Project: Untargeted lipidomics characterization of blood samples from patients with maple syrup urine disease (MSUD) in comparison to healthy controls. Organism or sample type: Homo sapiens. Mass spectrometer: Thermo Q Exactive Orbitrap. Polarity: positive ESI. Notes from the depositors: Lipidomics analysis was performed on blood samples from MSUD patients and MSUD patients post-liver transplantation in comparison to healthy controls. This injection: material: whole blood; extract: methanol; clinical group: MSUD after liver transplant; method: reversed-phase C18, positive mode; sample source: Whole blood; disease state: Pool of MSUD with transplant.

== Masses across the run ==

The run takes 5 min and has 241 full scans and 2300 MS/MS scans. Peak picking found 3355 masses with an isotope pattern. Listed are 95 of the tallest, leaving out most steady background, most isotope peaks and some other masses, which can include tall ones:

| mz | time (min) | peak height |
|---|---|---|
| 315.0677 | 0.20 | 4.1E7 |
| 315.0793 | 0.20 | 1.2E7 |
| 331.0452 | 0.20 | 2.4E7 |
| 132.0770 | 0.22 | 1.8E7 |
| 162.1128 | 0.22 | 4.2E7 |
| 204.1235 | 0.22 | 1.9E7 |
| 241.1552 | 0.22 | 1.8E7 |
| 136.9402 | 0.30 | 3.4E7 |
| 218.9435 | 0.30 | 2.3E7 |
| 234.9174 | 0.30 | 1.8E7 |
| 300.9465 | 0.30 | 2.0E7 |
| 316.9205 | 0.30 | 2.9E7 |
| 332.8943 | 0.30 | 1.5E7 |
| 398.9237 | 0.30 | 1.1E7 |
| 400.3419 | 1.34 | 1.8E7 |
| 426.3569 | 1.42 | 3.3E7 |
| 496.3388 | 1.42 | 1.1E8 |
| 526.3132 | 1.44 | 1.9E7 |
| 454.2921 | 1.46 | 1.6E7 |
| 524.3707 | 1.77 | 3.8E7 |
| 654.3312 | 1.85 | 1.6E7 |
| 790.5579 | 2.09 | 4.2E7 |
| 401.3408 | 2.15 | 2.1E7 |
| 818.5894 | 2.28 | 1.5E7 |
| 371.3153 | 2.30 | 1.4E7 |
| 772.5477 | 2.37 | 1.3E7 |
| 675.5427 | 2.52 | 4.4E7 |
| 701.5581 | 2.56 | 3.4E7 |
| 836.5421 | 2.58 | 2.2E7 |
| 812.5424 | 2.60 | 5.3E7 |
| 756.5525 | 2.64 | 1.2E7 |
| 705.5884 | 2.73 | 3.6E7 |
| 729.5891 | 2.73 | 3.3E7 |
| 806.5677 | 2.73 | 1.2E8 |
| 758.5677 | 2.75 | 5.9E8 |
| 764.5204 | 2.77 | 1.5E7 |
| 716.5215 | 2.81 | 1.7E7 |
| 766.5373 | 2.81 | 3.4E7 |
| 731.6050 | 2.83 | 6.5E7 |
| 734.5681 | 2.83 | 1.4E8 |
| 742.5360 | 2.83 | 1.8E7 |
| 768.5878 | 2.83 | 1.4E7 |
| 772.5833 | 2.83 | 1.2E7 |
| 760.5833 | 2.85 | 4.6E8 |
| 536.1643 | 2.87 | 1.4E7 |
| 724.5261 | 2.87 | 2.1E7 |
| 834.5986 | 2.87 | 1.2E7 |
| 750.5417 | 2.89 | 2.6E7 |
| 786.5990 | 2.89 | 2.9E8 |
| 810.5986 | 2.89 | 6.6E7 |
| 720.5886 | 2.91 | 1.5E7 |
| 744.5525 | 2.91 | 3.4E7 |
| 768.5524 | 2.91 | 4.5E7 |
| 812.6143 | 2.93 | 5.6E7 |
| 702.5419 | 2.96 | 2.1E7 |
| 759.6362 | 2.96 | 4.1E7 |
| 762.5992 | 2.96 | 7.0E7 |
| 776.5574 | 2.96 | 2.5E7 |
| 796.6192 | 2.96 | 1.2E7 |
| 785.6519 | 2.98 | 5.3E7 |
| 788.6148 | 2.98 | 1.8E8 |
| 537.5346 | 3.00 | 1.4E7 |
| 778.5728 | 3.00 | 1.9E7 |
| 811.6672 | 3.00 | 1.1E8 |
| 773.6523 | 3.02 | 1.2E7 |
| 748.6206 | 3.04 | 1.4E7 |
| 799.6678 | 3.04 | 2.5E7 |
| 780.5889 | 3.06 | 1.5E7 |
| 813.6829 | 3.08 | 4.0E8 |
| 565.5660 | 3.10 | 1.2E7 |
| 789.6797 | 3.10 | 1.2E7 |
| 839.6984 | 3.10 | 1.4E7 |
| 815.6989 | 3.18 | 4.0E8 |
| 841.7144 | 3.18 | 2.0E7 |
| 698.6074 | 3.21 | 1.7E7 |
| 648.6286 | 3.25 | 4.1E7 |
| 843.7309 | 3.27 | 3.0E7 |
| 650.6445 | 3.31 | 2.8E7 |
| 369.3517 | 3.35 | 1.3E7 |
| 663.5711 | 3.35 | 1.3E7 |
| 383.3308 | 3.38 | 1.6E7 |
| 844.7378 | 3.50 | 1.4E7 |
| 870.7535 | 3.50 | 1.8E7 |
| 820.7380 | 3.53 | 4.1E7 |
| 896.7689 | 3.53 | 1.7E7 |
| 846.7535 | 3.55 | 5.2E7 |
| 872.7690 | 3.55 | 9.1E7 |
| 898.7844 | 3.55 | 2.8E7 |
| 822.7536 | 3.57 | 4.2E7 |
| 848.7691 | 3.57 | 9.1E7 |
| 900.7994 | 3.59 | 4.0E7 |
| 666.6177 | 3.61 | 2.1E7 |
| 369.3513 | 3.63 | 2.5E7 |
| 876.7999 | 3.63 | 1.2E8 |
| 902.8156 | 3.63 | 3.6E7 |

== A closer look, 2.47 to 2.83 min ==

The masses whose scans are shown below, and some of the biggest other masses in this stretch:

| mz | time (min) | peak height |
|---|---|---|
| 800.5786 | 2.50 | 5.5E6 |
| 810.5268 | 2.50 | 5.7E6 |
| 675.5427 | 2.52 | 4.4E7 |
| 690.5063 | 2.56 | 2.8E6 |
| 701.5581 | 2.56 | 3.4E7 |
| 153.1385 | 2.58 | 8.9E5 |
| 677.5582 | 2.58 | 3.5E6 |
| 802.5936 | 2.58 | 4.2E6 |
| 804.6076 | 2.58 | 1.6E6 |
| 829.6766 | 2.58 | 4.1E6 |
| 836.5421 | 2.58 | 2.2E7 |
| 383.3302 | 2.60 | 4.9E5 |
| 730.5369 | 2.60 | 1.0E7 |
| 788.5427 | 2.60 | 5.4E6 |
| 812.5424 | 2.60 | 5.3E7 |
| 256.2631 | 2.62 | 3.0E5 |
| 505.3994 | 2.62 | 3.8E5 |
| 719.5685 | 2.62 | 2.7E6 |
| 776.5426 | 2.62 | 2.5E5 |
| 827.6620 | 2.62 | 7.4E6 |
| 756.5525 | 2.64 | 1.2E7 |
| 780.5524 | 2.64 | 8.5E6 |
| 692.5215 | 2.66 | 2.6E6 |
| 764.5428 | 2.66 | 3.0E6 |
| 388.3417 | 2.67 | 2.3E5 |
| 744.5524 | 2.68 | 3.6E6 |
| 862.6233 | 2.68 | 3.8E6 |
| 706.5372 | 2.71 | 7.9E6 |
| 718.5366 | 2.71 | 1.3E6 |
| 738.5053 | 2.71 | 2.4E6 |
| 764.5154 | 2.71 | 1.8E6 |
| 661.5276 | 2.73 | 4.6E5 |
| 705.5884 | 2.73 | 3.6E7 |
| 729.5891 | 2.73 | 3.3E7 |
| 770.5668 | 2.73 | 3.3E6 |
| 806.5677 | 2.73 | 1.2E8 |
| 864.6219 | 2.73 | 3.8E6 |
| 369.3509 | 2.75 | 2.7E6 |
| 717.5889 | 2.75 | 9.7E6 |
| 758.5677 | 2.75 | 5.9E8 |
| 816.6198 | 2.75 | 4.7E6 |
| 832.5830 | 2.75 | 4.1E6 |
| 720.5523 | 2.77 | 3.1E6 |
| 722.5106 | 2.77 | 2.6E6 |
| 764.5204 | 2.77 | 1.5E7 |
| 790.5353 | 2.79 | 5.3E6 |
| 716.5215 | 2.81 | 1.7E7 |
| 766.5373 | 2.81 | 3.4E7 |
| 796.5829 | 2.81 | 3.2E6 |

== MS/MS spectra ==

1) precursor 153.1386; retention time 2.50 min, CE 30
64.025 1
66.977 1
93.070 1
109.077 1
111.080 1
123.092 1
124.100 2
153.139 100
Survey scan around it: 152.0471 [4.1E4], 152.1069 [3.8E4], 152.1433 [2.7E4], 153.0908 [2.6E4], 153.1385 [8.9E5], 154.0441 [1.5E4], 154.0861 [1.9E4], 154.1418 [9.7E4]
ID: The ion is C9H17N2+.
Peak assignments: m/z 93.070 C7H9+ (loss of C2H8N2); m/z 109.077 C6H9N2+ (loss of C3H8); m/z 123.092 C7H11N2+ (loss of C2H6); m/z 153.139 precursor

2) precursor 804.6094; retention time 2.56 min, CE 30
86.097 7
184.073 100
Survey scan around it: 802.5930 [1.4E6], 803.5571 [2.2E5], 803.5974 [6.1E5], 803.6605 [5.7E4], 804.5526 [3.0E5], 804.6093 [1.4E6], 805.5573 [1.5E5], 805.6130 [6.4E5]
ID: Likely formula C44H86NO9P ([M+H]+, ion C44H87NO9P+). Class: Glycerophospholipids.
Peak assignments: m/z 86.097 C5H12N+; m/z 184.073 C5H15NO4P+

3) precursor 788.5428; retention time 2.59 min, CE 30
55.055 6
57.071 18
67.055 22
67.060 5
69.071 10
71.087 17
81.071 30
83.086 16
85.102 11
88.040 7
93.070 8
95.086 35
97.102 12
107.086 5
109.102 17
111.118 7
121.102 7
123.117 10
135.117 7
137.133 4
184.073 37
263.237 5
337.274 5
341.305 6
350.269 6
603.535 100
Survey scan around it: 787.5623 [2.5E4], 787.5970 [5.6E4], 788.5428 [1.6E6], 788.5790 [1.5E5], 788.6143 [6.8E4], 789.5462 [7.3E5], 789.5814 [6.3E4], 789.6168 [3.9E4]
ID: Level 3: PS 36:2 | C42H78NO10P | [M+H]+.
Peak assignments: m/z 55.055 C4H7+; m/z 57.071 C4H9+; m/z 67.055 C5H7+; m/z 69.071 C5H9+; m/z 71.087 C5H11+; m/z 81.071 C6H9+; m/z 83.086 C6H11+; m/z 85.102 C6H13+; m/z 88.040 C3H6NO2+; m/z 93.070 C7H9+; m/z 95.086 C7H11+; m/z 97.102 C7H13+; m/z 107.086 C8H11+; m/z 109.102 C8H13+; m/z 111.118 C8H15+; m/z 121.102 C9H13+; m/z 123.117 C9H15+; m/z 135.117 C10H15+; m/z 137.133 C10H17+; m/z 263.237 C18H31O+; m/z 341.305 C21H41O3+; m/z 350.269 C21H36NO3+; m/z 603.535 C39H71O4+

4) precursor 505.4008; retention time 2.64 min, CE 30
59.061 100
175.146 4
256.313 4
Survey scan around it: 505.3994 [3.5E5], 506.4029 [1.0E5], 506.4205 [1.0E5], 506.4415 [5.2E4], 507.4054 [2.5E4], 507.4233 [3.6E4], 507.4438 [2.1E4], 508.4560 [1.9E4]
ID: Fragments with one fitting formula: 59.061 C2H7N2+. Formula candidates: C30H53N2O4+ 0.20. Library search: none.

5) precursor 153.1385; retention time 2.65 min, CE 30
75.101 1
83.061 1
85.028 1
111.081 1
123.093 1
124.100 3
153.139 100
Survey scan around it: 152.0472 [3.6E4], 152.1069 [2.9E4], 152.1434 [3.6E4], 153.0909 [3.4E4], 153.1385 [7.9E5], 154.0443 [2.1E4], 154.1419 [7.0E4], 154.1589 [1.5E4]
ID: The ion is C9H17N2+. Class: Azoles.
Peak assignments: m/z 83.061 C4H7N2+ (loss of C5H10); m/z 123.093 C7H11N2+ (loss of C2H6); m/z 153.139 precursor

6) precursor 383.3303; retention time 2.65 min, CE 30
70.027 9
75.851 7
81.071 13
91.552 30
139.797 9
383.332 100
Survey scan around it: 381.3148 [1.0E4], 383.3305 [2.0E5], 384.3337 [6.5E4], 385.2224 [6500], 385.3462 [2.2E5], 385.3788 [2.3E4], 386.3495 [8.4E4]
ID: Tentative composition C27H43O+. A better scan would help confirm this.

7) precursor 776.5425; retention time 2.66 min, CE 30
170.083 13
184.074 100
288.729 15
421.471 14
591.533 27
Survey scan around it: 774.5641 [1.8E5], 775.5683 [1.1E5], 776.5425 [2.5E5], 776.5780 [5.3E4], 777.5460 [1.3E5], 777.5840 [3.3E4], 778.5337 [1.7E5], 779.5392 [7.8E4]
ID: Likely formula C41H78NO10P ([M+H]+, ion C41H79NO10P+). Class: Glycerophospholipids.
Peak assignments: m/z 184.074 C5H15NO4P+

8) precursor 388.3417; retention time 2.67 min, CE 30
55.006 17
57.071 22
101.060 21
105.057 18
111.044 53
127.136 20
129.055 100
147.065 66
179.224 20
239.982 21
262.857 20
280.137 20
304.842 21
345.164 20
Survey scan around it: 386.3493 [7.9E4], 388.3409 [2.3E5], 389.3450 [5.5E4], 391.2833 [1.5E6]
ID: The ion is C22H46NO4+. Class: Fatty Acyls.
Peak assignments: m/z 57.071 C4H9+; m/z 101.060 C5H9O2+; m/z 111.044 C6H7O2+; m/z 129.055 C6H9O3+; m/z 147.065 C6H11O4+

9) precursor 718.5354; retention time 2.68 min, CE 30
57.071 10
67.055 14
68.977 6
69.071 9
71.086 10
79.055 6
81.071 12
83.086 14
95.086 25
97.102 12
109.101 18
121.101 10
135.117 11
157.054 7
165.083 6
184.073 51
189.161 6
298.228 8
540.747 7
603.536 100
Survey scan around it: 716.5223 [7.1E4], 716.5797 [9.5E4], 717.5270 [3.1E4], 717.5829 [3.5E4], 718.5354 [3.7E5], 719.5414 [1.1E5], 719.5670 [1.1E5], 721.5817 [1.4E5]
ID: Fragments are those of a phosphatidylcholine. Mass fits PC 31:1, C39H76NO8P, as [M+H]+.
Peak assignments: m/z 57.071 C4H9+; m/z 67.055 C5H7+; m/z 69.071 C5H9+; m/z 71.086 C5H11+; m/z 79.055 C6H7+; m/z 81.071 C6H9+; m/z 83.086 C6H11+; m/z 95.086 C7H11+; m/z 97.102 C7H13+; m/z 109.101 C8H13+; m/z 121.101 C9H13+; m/z 135.117 C10H15+; m/z 184.073 C5H15NO4P+

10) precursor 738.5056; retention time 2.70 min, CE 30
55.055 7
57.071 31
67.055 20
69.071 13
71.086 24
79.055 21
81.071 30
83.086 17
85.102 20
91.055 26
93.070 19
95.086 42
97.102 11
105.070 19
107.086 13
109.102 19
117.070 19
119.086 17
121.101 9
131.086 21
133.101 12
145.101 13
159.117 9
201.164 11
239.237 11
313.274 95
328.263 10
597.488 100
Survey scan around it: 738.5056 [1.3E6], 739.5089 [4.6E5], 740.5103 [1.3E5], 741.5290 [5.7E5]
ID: PE 36:5, C41H72NO8P, [M+H]+; phosphatidylethanolamine by its class-specific fragments. Sum composition; the individual chains are not resolved.
Peak assignments: m/z 55.055 C4H7+; m/z 57.071 C4H9+; m/z 67.055 C5H7+; m/z 69.071 C5H9+; m/z 71.086 C5H11+; m/z 79.055 C6H7+; m/z 81.071 C6H9+; m/z 83.086 C6H11+; m/z 85.102 C6H13+; m/z 91.055 C7H7+; m/z 93.070 C7H9+; m/z 95.086 C7H11+; m/z 97.102 C7H13+; m/z 105.070 C8H9+; m/z 107.086 C8H11+; m/z 109.102 C8H13+; m/z 117.070 C9H9+; m/z 119.086 C9H11+; m/z 121.101 C9H13+; m/z 131.086 C10H11+; m/z 133.101 C10H13+; m/z 145.101 C11H13+; m/z 159.117 C12H15+; m/z 201.164 C15H21+; m/z 313.274 C19H37O3+

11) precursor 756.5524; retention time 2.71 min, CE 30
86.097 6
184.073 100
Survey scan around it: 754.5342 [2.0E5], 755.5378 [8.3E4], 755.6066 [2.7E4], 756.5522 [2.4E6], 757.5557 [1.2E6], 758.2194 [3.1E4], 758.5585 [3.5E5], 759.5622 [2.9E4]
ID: Likely formula C42H78NO8P ([M+H]+, ion C42H79NO8P+). Class: Glycerophospholipids.
Peak assignments: m/z 86.097 C5H12N+; m/z 184.073 C5H15NO4P+

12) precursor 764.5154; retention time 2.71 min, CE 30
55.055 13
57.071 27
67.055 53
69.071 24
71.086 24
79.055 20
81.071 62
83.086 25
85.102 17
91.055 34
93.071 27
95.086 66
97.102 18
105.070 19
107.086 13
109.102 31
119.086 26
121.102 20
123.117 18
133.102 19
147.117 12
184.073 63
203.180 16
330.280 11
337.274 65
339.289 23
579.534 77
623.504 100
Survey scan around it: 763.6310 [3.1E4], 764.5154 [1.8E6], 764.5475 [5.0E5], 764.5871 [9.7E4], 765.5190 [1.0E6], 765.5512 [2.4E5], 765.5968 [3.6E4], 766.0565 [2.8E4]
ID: Tentative composition C41H76NNaO8P+. Another ion of the same compound would help confirm this.
Peak assignments: m/z 55.055 C4H7+; m/z 57.071 C4H9+; m/z 67.055 C5H7+; m/z 69.071 C5H9+; m/z 71.086 C5H11+; m/z 79.055 C6H7+; m/z 81.071 C6H9+; m/z 83.086 C6H11+; m/z 85.102 C6H13+; m/z 91.055 C7H7+; m/z 93.071 C7H9+; m/z 95.086 C7H11+; m/z 97.102 C7H13+; m/z 105.070 C8H9+; m/z 107.086 C8H11+; m/z 109.102 C8H13+; m/z 119.086 C9H11+; m/z 121.102 C9H13+; m/z 123.117 C9H15+; m/z 133.102 C10H13+; m/z 147.117 C11H15+; m/z 203.180 C15H23+; m/z 339.289 C19H40NaO3+; m/z 579.534 C35H72NaO4+; m/z 623.504 C39H68NaO4+

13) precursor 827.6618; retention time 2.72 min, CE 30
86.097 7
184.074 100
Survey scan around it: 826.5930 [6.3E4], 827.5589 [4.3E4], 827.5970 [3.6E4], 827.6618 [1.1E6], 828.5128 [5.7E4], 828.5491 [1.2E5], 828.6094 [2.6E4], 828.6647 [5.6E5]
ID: Tentative composition C47H92N2O7P+. Another ion of the same compound would help confirm this.
Peak assignments: m/z 86.097 C5H12N+; m/z 184.074 C5H15NO4P+

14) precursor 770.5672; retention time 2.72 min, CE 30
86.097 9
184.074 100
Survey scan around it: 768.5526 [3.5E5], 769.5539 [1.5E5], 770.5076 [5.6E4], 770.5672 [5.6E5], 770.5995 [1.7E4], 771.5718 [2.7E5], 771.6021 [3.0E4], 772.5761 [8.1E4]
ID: Tentative composition C43H81NO8P+.
Peak assignments: m/z 86.097 C5H12N+; m/z 184.074 C5H15NO4P+

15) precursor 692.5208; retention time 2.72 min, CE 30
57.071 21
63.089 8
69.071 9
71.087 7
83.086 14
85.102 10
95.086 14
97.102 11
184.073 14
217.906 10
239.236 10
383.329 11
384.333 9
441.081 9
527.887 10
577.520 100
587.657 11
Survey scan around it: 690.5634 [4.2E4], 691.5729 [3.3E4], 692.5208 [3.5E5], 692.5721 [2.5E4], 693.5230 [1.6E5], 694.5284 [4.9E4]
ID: The ion is C37H75NO8P+. Class: Glycerophospholipids.
Peak assignments: m/z 57.071 C4H9+; m/z 69.071 C5H9+; m/z 71.087 C5H11+; m/z 83.086 C6H11+; m/z 85.102 C6H13+; m/z 95.086 C7H11+; m/z 97.102 C7H13+

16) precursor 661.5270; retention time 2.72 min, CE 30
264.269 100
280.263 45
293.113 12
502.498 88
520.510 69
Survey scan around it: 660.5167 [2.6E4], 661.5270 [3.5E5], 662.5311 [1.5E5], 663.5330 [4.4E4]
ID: [M+H]+ of PE-Cer 34:1;O2, C36H73N2O6P.
Peak assignments: m/z 264.269 C18H34N+; m/z 520.510 C34H66NO2+

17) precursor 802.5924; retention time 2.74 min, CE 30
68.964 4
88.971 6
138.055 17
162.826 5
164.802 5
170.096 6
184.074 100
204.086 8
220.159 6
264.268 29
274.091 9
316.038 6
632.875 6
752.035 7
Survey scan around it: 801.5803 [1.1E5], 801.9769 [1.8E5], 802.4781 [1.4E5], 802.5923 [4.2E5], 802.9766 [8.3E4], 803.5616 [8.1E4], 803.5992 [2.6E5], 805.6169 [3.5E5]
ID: Probably PC 36:2;O, C44H84NO9P, as [M+H]+. A better scan would help confirm this.
Peak assignments: m/z 138.055 C7H8NO2+; m/z 170.096 C5H17NO3P+; m/z 184.074 C5H15NO4P+

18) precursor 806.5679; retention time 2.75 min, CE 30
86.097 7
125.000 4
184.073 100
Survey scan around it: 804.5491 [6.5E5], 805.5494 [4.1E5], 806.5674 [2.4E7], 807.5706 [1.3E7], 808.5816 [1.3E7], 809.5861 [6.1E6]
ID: [M+H]+ of PC 38:6, C46H80NO8P (rule-based lipid annotation). Only the total of carbons and double bonds is known.
Peak assignments: m/z 86.097 C5H12N+; m/z 125.000 C2H6O4P+; m/z 184.073 C5H15NO4P+

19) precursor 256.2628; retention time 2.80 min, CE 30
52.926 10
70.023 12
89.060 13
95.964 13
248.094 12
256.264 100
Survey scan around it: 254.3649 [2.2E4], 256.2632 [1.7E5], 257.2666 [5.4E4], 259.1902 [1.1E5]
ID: Tentative composition C16H34NO+.

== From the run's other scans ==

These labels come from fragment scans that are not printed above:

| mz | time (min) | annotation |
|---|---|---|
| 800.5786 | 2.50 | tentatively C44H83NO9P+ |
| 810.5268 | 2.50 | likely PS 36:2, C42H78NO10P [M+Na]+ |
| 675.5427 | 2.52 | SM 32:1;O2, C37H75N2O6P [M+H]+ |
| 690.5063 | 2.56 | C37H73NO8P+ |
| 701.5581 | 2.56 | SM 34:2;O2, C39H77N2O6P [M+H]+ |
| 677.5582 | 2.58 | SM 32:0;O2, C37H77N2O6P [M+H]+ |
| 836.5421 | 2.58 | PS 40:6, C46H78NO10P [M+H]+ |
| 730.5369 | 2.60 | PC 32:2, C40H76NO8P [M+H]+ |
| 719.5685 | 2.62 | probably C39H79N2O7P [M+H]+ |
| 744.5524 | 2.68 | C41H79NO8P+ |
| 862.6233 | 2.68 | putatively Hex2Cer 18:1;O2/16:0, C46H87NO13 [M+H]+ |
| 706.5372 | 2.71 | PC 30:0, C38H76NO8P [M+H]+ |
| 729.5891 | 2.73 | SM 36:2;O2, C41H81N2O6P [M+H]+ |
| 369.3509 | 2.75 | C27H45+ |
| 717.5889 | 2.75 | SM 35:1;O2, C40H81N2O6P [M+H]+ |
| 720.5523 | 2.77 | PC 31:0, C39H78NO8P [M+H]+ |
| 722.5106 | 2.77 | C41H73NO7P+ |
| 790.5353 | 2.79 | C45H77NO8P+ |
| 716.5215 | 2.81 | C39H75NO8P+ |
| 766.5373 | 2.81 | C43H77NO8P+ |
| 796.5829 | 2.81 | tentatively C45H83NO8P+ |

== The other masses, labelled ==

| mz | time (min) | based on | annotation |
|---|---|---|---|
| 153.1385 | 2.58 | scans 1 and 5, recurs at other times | C9H17N2+ (perhaps background, or a peak's tail) |
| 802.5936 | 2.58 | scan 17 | likely PC 36:2;O, C44H84NO9P [M+H]+ |
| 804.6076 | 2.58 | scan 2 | probably C44H86NO9P [M+H]+ |
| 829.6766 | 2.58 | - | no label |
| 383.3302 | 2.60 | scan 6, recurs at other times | tentatively C27H43O+ (perhaps background, or a peak's tail) |
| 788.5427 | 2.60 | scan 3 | PS 36:2, C42H78NO10P [M+H]+ |
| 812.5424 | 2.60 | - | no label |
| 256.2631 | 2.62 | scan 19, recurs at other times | tentatively C16H34NO+ (perhaps background, or a peak's tail) |
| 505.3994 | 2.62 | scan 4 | no label |
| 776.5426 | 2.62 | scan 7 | probably C41H78NO10P [M+H]+ |
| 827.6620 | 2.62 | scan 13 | tentatively C47H92N2O7P+ |
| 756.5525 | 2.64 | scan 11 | probably C42H78NO8P [M+H]+ |
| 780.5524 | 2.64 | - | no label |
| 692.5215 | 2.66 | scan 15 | C37H75NO8P+ |
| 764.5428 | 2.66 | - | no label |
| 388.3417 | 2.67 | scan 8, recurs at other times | C22H46NO4+ (perhaps background, or a peak's tail) |
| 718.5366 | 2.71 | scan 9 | PC 31:1, C39H76NO8P [M+H]+ |
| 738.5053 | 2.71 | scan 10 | PE 36:5, C41H72NO8P [M+H]+ |
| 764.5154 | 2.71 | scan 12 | tentatively C41H76NNaO8P+ |
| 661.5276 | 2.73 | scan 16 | PE-Cer 34:1;O2, C36H73N2O6P [M+H]+ |
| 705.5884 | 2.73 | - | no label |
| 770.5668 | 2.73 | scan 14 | tentatively C43H81NO8P+ |
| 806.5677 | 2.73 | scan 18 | PC 38:6, C46H80NO8P [M+H]+ |
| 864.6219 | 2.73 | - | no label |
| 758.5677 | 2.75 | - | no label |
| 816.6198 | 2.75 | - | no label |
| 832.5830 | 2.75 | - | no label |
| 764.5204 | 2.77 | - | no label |